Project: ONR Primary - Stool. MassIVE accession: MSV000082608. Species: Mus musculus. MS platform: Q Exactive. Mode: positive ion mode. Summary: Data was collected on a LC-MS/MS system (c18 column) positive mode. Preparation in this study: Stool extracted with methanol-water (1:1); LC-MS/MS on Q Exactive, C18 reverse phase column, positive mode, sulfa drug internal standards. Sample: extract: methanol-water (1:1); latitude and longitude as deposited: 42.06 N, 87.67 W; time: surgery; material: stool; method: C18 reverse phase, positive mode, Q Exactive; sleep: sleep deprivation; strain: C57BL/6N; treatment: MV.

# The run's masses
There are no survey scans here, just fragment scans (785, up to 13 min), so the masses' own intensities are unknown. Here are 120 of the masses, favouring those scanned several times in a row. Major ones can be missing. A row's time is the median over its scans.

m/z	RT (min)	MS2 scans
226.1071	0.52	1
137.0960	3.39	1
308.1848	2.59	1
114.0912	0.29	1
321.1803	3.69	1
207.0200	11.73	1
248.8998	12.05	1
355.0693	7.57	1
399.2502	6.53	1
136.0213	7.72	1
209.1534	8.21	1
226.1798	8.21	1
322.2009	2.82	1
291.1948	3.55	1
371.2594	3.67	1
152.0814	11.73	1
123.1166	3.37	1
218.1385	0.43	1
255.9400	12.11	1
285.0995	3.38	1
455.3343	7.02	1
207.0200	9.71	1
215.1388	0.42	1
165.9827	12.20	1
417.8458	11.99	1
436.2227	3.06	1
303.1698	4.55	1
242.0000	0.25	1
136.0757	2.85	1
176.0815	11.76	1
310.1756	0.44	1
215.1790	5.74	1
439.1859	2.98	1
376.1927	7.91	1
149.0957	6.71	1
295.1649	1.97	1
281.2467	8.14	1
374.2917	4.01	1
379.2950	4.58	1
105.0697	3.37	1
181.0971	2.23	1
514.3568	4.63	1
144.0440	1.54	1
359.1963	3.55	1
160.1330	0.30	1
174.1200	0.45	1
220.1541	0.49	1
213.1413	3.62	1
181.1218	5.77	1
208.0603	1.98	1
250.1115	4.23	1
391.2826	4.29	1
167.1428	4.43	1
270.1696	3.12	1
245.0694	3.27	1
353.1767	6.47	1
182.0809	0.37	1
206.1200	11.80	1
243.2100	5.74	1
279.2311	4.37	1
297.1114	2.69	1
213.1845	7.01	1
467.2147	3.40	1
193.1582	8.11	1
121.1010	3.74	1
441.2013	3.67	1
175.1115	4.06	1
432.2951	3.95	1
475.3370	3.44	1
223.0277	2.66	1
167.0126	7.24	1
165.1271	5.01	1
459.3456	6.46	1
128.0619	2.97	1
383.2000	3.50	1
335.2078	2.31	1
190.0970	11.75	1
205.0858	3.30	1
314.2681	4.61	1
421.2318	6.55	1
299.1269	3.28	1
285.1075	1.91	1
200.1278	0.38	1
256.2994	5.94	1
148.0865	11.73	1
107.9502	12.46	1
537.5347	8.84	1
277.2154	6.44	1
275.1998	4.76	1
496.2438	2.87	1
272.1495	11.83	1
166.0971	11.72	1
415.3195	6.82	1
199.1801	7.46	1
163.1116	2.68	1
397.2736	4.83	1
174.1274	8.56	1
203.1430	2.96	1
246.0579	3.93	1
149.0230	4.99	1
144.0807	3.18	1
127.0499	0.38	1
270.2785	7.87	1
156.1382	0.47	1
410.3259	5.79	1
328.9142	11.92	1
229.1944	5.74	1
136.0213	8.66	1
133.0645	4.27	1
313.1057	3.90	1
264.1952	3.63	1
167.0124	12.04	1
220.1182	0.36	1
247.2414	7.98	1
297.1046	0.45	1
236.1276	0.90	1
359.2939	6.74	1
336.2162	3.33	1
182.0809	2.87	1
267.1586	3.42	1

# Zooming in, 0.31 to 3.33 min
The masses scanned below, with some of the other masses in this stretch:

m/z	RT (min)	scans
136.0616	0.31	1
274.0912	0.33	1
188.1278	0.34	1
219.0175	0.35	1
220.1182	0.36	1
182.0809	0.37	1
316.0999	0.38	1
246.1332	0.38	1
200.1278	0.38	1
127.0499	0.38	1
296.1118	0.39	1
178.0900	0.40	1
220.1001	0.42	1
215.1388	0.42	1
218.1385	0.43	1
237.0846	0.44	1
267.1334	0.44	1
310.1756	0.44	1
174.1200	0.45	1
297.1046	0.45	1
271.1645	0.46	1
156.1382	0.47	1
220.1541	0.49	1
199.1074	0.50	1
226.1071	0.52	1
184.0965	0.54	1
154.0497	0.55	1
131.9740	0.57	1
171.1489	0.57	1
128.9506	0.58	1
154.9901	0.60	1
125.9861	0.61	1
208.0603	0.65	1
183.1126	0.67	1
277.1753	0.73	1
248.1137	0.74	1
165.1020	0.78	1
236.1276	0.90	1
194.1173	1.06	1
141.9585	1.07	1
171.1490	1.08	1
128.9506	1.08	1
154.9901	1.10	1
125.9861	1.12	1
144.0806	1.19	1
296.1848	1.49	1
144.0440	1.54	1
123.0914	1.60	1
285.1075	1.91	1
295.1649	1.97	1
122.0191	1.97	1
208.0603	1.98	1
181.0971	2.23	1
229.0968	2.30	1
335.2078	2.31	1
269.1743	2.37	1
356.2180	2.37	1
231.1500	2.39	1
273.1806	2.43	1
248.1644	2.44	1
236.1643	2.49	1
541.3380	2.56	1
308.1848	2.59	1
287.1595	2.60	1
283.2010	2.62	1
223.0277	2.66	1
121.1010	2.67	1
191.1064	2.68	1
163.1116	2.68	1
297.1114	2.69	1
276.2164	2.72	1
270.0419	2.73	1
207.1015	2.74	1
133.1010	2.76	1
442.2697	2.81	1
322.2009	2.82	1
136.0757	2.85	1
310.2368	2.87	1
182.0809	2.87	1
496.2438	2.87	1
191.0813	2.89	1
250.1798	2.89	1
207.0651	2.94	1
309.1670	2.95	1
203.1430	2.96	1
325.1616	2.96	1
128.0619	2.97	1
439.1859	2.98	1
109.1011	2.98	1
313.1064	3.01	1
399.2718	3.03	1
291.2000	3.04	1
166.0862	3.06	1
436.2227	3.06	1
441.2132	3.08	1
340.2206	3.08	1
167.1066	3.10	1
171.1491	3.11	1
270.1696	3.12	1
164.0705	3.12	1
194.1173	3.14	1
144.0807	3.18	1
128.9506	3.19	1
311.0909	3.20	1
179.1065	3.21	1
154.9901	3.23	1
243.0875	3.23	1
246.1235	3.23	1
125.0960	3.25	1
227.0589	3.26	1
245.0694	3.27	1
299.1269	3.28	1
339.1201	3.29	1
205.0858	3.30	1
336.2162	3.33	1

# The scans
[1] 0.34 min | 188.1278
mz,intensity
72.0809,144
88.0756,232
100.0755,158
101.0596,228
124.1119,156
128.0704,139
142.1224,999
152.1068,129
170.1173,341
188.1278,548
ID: Peaks explained: 170.1173 C9H16NO2+, 142.1224 C8H16NO+, 101.0596 C5H9O2+, 88.0756 C4H10NO+. Likely formula C9H17NO3 ([M+H]+, ion C9H18NO3+). (p = 0.82)

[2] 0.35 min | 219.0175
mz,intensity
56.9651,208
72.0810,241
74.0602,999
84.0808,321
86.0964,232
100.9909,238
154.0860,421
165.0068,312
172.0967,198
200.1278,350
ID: Mass differences fit C6H10O5 to 56.9651. No formula scored well. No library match.

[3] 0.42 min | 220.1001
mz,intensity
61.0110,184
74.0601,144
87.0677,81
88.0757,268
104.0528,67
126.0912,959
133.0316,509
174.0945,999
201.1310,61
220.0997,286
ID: Level 3: related to the [M+H]+ ion of Methionine, CSCCC(N)C(=O)O, with +C4H6O (+70.0419 Da). Likely C9H17NO3S, observed as [M+H]+. The formula is firmer than the structure.

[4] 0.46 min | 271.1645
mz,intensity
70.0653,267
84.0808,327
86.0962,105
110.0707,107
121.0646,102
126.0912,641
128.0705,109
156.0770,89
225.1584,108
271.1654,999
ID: Fragment formulas: 128.0705 C6H10NO2+, 126.0912 C7H12NO+, 121.0646 C8H9O+, 86.0962 C5H12N+, 84.0808 C5H10N+, 70.0653 C4H8N+. Likely formula C13H22N2O4 ([M+H]+, ion C13H23N2O4+). (p = 0.78).
Possible structures for C13H22N2O4 [M+H]+ (probability): CC(=O)N1CCCC(C(=O)NC(C(=O)O)C(C)C)C1, p=14%; something else, p=86%

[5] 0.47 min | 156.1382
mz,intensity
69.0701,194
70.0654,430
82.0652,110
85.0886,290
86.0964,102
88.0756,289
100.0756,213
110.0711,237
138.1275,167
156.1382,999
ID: Peaks explained: 138.1275 C9H16N+, 100.0756 C5H10NO+, 88.0756 C4H10NO+, 82.0652 C5H8N+, 70.0654 C4H8N+, 69.0701 C5H9+. Composition C9H18NO+; not identified further. (p = 0.97)

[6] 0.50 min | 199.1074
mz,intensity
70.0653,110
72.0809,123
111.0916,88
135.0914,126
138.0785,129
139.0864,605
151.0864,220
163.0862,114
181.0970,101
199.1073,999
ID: Peaks explained: 151.0864 C8H11N2O+, 139.0864 C7H11N2O+, 135.0914 C8H11N2+. Likely formula C9H14N2O3 ([M+H]+, ion C9H15N2O3+). (p = 0.78)

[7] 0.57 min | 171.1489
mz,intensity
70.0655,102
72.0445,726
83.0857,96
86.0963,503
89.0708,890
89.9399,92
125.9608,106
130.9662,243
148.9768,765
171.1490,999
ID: [M+H]+ of C9H18N2O; best candidate, uncertain: 3-Cyclohexyl-1,1-dimethylurea, CN(C)C(=O)NC1CCCCC1. (p = 0.57).
Possible structures for C9H18N2O [M+H]+ (probability): 3-Cyclohexyl-1,1-dimethylurea, CN(C)C(=O)NC1CCCCC1, p=57%; something else, p=43%

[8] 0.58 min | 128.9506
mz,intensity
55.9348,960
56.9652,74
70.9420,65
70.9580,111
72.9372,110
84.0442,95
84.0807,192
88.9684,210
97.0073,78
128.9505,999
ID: Likely inorganic or metal-containing ion. (p = 0.80)

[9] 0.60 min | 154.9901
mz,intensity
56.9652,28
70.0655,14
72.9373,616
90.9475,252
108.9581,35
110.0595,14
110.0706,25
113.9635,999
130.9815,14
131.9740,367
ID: Likely inorganic or metal-containing ion. (p = 0.80)

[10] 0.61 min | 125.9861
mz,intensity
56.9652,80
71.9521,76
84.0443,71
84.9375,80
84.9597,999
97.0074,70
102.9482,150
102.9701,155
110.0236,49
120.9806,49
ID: Likely inorganic or metal-containing ion. (p = 0.80)

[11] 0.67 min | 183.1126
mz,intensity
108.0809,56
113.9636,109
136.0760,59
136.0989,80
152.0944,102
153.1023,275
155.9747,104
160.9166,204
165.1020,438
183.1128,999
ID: Mass differences fit H2O to 165.1020, CH2O to 153.1023, C2H5NO2 to 108.0809. Assigned ions: 165.1020 C9H13N2O+, 153.1023 C8H13N2O+, 136.0760 C8H10NO+, 108.0809 C7H10N+. Likely formula C9H14N2O2 ([M+H]+, ion C9H15N2O2+). (p = 0.85)

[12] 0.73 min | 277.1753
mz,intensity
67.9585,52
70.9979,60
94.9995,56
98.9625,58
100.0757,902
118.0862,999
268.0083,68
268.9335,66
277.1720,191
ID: Best ion formula, uncertain: C12H25N2O5+. A better scan would help confirm this. (p = 0.82)

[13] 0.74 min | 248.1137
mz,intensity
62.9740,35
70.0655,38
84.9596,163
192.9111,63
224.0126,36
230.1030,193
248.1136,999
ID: Mass differences fit H2O to 230.1030. Best ion formula, uncertain: C11H14N5O2+. A better scan would help confirm this.

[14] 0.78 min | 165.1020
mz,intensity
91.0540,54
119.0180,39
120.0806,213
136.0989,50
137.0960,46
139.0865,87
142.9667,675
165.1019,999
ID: Mass differences fit CH3NO to 120.0806. Fragment formulas: 139.0865 C7H11N2O+, 120.0806 C8H10N+, 91.0540 C7H7+. Best ion formula, uncertain: C9H13N2O+.

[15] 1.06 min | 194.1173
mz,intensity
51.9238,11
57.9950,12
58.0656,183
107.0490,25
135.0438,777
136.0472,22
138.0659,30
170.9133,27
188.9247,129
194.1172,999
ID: Mass differences fit C3H9N to 135.0438. Assigned product ions: 135.0438 C8H7O2+, 58.0656 C3H8N+. Tentatively (4-carboxyphenyl)methyl-trimethylazanium, C[N+](C)(C)Cc1ccc(C(=O)O)cc1 or a related isomer (C11H16NO2, [M]+). (p = 0.52).
Possible structures for C11H16NO2 [M]+ (probability): (4-carboxyphenyl)methyl-trimethylazanium, C[N+](C)(C)Cc1ccc(C(=O)O)cc1, p=49%; (3-carboxyphenyl)methyl-trimethylazanium, C[N+](C)(C)Cc1cccc(C(=O)O)c1, p=6%; something else, p=45%

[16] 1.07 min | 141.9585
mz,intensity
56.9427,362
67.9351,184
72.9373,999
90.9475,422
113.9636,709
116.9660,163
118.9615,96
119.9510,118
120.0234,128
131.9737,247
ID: Likely inorganic or metal-containing ion. (p = 0.80)

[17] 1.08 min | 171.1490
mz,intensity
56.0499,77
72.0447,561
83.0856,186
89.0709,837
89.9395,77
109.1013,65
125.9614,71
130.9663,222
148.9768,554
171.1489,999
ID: Fragments: 89.0709 C3H9N2O+, 83.0856 C6H11+, 72.0447 C3H6NO+. [M+H]+ of C9H18N2O; best candidate, uncertain: 3-Cyclohexyl-1,1-dimethylurea, CN(C)C(=O)NC1CCCCC1. (p = 0.59).
Possible structures for C9H18N2O [M+H]+ (probability): 3-Cyclohexyl-1,1-dimethylurea, CN(C)C(=O)NC1CCCCC1, p=59%; something else, p=41%

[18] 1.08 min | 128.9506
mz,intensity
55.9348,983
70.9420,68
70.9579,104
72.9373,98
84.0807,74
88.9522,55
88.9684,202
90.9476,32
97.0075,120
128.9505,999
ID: Likely inorganic or metal-containing ion. (p = 0.80)

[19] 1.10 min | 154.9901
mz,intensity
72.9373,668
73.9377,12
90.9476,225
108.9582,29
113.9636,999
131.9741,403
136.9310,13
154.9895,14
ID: Likely inorganic or metal-containing ion. (p = 0.80)

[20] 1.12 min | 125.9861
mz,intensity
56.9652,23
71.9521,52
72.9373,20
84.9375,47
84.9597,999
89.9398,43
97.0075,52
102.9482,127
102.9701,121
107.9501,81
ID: Likely inorganic or metal-containing ion. (p = 0.80)

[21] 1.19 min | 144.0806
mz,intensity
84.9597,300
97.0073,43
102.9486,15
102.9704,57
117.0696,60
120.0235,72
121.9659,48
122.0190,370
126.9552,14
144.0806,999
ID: Mass differences fit HCN to 117.0696. Best ion formula, uncertain: C10H10N+. Another ion of the same compound would help confirm this.

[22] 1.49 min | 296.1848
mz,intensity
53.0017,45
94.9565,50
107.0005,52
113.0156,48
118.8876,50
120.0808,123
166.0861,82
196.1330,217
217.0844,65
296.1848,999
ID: Fragment formulas: 196.1330 C11H18NO2+, 120.0808 C8H10N+. Best ion formula, uncertain: C16H26NO4+. (p = 0.52).
Possible structures for C16H25NO4 [M+H]+ (probability): CC=C(C)C(=O)OC1CC2CCC(C1C(=O)OCC)N2C (in silico), p=12%; something else, p=88%

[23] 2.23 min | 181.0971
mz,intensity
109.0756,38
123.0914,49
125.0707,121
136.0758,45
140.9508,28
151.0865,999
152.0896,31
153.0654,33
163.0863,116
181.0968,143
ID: Assigned product ions: 163.0863 C9H11N2O+, 151.0865 C8H11N2O+, 125.0707 C6H9N2O+, 123.0914 C7H11N2+. Composition C9H13N2O2+; not identified further. (p = 0.99)

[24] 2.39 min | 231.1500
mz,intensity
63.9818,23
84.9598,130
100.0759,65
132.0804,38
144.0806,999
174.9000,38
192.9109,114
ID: Assigned product ions: 144.0806 C10H10N+, 100.0759 C5H10NO+. Likely formula C14H18N2O ([M+H]+, ion C14H19N2O+). (p = 0.78) Likely class: Indoles and derivatives.

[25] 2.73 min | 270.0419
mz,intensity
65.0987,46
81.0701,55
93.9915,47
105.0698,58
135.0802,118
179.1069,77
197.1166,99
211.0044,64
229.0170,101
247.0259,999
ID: Low-mass fragments fit 135.0802 C9H11O+, 105.0698 C8H9+, 81.0701 C6H9+. No formula scored well. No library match.

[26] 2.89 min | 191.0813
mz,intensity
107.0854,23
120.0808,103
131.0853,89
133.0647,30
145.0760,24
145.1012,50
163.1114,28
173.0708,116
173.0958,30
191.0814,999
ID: Fragment formulas: 173.0708 C10H9N2O+, 120.0808 C8H10N+. Best ion formula, uncertain: C10H11N2O2+. May be an in-source fragment. (p = 0.82)

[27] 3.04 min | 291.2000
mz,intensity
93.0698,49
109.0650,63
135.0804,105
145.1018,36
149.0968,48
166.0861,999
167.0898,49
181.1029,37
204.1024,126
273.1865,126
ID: No formula scored well. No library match.

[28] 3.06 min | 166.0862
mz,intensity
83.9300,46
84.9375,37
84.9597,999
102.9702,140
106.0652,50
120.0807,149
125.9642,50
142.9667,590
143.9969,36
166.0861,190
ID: Mass differences fit CH2O2 to 120.0807. Assigned product ions: 120.0807 C8H10N+, 106.0652 C7H8N+. Composition C9H12NO2+; not identified further. Some main peaks are unassigned, so the spectrum may be mixed.

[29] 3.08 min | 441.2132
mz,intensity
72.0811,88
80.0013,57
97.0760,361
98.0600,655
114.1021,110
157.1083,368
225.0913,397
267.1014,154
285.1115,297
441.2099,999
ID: Low-mass fragments fit 157.1083 C6H13N4O+, 114.1021 C5H12N3+, 98.0600 C5H8NO+, 97.0760 C5H9N2+, 72.0811 C4H10N+. Formula candidates: C23H29N4O5+ 0.34. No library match.

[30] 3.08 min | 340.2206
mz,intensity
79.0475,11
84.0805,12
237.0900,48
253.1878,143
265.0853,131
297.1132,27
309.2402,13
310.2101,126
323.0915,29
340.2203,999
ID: Mass differences fit CH2O to 310.2101. Low-mass fragments fit 84.0805 C5H10N+. No formula scored well. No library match.

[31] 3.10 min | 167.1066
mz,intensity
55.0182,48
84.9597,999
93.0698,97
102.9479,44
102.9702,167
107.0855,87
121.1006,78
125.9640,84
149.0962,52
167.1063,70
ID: Composition C10H15O2+; not identified further. A better scan would help confirm this. Some main peaks are unassigned, so the spectrum may be mixed.

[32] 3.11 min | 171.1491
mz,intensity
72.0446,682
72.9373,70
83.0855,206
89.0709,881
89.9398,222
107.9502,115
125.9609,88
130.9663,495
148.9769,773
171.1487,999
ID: Fragment formulas: 89.0709 C3H9N2O+, 83.0855 C6H11+, 72.0446 C3H6NO+. [M+H]+ of C9H18N2O; best candidate, uncertain: 3-Cyclohexyl-1,1-dimethylurea, CN(C)C(=O)NC1CCCCC1. (p = 0.60).
Possible structures for C9H18N2O [M+H]+ (probability): 3-Cyclohexyl-1,1-dimethylurea, CN(C)C(=O)NC1CCCCC1, p=60%; something else, p=40%

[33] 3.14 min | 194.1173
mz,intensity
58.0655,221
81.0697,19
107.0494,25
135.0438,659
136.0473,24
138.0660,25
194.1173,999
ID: Mass differences fit C3H9N to 135.0438. Fragment formulas: 135.0438 C8H7O2+, 58.0655 C3H8N+. Likely formula C11H16NO2 ([M]+, ion C11H16NO2+). (p = 0.88).
Possible structures for C11H16NO2 [M]+ (probability): (4-carboxyphenyl)methyl-trimethylazanium, C[N+](C)(C)Cc1ccc(C(=O)O)cc1, p=50%; (3-carboxyphenyl)methyl-trimethylazanium, C[N+](C)(C)Cc1cccc(C(=O)O)c1, p=6%; something else, p=44%

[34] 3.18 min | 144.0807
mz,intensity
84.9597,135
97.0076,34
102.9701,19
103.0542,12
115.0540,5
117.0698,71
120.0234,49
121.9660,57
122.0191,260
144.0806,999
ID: Mass differences fit HCN to 117.0698. Composition C10H10N+; not identified further. Another ion of the same compound would help confirm this.

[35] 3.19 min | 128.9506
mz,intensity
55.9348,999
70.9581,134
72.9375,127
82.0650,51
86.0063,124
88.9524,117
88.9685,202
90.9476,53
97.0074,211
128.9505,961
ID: Likely inorganic or metal-containing ion. (p = 0.80)

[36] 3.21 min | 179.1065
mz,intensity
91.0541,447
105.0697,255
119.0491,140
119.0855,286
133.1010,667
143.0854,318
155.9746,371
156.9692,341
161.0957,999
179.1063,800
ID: Mass differences fit H2O to 161.0957, 2 H2O to 143.0854, CH2O2 to 133.1010, C2H4O2 to 119.0855. Likely formula C11H14O2 ([M+H]+, ion C11H15O2+). (p = 0.77)

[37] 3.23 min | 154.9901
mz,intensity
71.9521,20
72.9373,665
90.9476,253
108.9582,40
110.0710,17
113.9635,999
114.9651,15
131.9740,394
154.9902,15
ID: Likely inorganic or metal-containing ion. (p = 0.80)

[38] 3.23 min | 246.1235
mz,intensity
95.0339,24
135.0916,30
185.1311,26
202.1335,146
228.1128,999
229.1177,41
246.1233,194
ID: Fragment formulas: 228.1128 C13H14N3O+, 202.1335 C12H16N3+. Likely formula C13H15N3O2 ([M+H]+, ion C13H16N3O2+). (p = 0.77)

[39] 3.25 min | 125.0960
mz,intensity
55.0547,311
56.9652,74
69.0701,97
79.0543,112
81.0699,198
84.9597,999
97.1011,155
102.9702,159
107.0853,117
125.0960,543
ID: Mass differences fit H2O to 107.0853, CO to 97.1011, C2H6O to 79.0543. Fragments: 107.0853 C8H11+, 97.1011 C7H13+, 81.0699 C6H9+, 79.0543 C6H7+, 69.0701 C5H9+, 55.0547 C4H7+. Likely formula C8H12O ([M+H]+, ion C8H13O+).

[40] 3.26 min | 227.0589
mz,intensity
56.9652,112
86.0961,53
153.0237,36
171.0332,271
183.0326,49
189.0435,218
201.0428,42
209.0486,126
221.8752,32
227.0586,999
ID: Likely metal adduct ion. (p = 0.97)

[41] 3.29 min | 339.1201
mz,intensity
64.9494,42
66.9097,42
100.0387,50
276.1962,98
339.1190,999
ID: Composition C18H20NaO5+; not identified further. Another ion of the same compound would help confirm this.

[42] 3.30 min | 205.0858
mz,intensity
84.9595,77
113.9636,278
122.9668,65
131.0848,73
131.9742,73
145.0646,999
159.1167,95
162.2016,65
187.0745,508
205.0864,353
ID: Mass differences fit H2O to 187.0745, C2H4O2 to 145.0646. Composition C12H13O3+; not identified further. A better scan would help confirm this. (p = 0.96)

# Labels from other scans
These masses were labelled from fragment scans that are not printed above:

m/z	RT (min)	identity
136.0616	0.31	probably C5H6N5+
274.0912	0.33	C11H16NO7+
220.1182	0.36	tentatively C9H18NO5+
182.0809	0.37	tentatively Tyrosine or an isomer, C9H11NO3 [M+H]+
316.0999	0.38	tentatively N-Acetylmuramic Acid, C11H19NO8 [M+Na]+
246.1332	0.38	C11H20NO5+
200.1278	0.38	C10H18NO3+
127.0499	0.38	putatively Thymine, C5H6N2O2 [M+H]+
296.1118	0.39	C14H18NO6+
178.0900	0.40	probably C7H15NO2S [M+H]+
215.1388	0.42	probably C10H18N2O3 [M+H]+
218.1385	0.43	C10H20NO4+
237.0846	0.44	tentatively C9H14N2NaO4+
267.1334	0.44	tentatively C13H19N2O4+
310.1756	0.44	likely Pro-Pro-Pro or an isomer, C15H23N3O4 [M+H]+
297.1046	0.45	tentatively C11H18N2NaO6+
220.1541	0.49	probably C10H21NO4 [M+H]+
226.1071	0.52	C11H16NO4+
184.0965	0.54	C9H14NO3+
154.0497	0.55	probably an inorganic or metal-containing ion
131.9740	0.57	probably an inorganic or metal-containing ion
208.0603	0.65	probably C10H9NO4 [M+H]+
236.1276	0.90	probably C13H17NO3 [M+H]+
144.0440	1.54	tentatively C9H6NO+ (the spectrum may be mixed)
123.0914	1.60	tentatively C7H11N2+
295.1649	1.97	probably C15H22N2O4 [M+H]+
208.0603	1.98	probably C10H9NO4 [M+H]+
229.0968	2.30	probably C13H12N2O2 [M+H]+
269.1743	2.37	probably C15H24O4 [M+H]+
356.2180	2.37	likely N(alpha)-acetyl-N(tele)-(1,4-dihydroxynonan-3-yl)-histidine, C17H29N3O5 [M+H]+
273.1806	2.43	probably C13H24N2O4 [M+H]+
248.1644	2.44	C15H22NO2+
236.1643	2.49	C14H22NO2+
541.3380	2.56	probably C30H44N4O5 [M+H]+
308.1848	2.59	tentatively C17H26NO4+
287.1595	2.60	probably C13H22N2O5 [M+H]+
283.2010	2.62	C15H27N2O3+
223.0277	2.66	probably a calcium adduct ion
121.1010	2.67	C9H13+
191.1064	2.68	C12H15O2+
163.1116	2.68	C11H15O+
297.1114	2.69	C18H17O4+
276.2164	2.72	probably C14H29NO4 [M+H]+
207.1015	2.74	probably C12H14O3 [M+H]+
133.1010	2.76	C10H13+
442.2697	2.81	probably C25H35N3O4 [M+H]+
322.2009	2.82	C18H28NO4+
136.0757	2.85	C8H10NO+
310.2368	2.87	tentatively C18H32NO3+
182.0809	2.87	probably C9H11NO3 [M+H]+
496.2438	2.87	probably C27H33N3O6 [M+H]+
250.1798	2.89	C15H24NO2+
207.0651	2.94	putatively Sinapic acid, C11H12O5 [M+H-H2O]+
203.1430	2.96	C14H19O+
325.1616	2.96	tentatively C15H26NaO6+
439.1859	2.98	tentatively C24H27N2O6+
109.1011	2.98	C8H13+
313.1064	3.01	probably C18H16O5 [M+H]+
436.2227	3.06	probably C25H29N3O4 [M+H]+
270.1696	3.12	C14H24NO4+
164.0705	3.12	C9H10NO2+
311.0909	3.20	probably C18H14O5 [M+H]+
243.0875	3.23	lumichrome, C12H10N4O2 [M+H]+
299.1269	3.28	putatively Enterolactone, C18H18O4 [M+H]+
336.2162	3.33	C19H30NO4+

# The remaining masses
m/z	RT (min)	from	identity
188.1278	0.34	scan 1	probably C9H17NO3 [M+H]+
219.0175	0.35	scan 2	unassigned
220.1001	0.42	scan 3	probably C9H17NO3S [M+H]+
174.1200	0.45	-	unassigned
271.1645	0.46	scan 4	probably C13H22N2O4 [M+H]+
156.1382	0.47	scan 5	C9H18NO+
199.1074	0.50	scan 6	probably C9H14N2O3 [M+H]+
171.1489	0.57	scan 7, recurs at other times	tentatively 3-Cyclohexyl-1,1-dimethylurea, C9H18N2O [M+H]+ (perhaps background, or a peak's tail)
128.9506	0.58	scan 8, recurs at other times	probably an inorganic or metal-containing ion (perhaps background, or a peak's tail)
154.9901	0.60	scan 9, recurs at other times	probably an inorganic or metal-containing ion (perhaps background, or a peak's tail)
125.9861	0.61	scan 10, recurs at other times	probably an inorganic or metal-containing ion (perhaps background, or a peak's tail)
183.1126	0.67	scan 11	probably C9H14N2O2 [M+H]+
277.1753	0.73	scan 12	tentatively C12H25N2O5+
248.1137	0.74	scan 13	tentatively C11H14N5O2+
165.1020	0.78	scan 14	tentatively C9H13N2O+
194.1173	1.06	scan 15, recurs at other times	tentatively (4-carboxyphenyl)methyl-trimethylazanium or an isomer, C11H16NO2 [M]+, usually a lab contaminant (perhaps background, or a peak's tail)
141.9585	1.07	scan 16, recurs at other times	probably an inorganic or metal-containing ion (perhaps background, or a peak's tail)
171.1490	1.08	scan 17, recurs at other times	tentatively 3-Cyclohexyl-1,1-dimethylurea, C9H18N2O [M+H]+ (perhaps background, or a peak's tail)
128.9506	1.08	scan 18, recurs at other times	probably an inorganic or metal-containing ion (perhaps background, or a peak's tail)
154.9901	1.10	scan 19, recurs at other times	probably an inorganic or metal-containing ion (perhaps background, or a peak's tail)
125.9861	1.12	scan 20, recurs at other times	probably an inorganic or metal-containing ion (perhaps background, or a peak's tail)
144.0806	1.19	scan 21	tentatively C10H10N+
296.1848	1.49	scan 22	tentatively C16H26NO4+
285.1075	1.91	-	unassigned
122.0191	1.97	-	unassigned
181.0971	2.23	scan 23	C9H13N2O2+
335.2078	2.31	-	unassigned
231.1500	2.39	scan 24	probably C14H18N2O [M+H]+
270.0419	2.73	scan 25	unassigned
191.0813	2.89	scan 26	tentatively C10H11N2O2+
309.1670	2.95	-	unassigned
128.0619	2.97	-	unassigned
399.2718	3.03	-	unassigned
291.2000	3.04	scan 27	unassigned
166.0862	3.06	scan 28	probably C9H12NO2+ (the spectrum may be mixed)
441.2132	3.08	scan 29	unassigned
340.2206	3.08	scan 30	unassigned
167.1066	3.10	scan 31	probably C10H15O2+ (the spectrum may be mixed)
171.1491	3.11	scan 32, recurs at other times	tentatively 3-Cyclohexyl-1,1-dimethylurea, C9H18N2O [M+H]+ (perhaps background, or a peak's tail)
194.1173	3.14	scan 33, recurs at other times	probably C11H16NO2 [M]+ (perhaps background, or a peak's tail)
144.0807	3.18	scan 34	probably C10H10N+
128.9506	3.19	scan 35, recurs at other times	probably an inorganic or metal-containing ion (perhaps background, or a peak's tail)
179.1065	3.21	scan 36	probably C11H14O2 [M+H]+
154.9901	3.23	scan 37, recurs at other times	probably an inorganic or metal-containing ion (perhaps background, or a peak's tail)
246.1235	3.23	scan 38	probably C13H15N3O2 [M+H]+
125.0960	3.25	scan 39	probably C8H12O [M+H]+
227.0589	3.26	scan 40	probably a metal adduct ion
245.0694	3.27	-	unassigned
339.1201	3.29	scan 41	probably C18H20NaO5+
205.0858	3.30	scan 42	probably C12H13O3+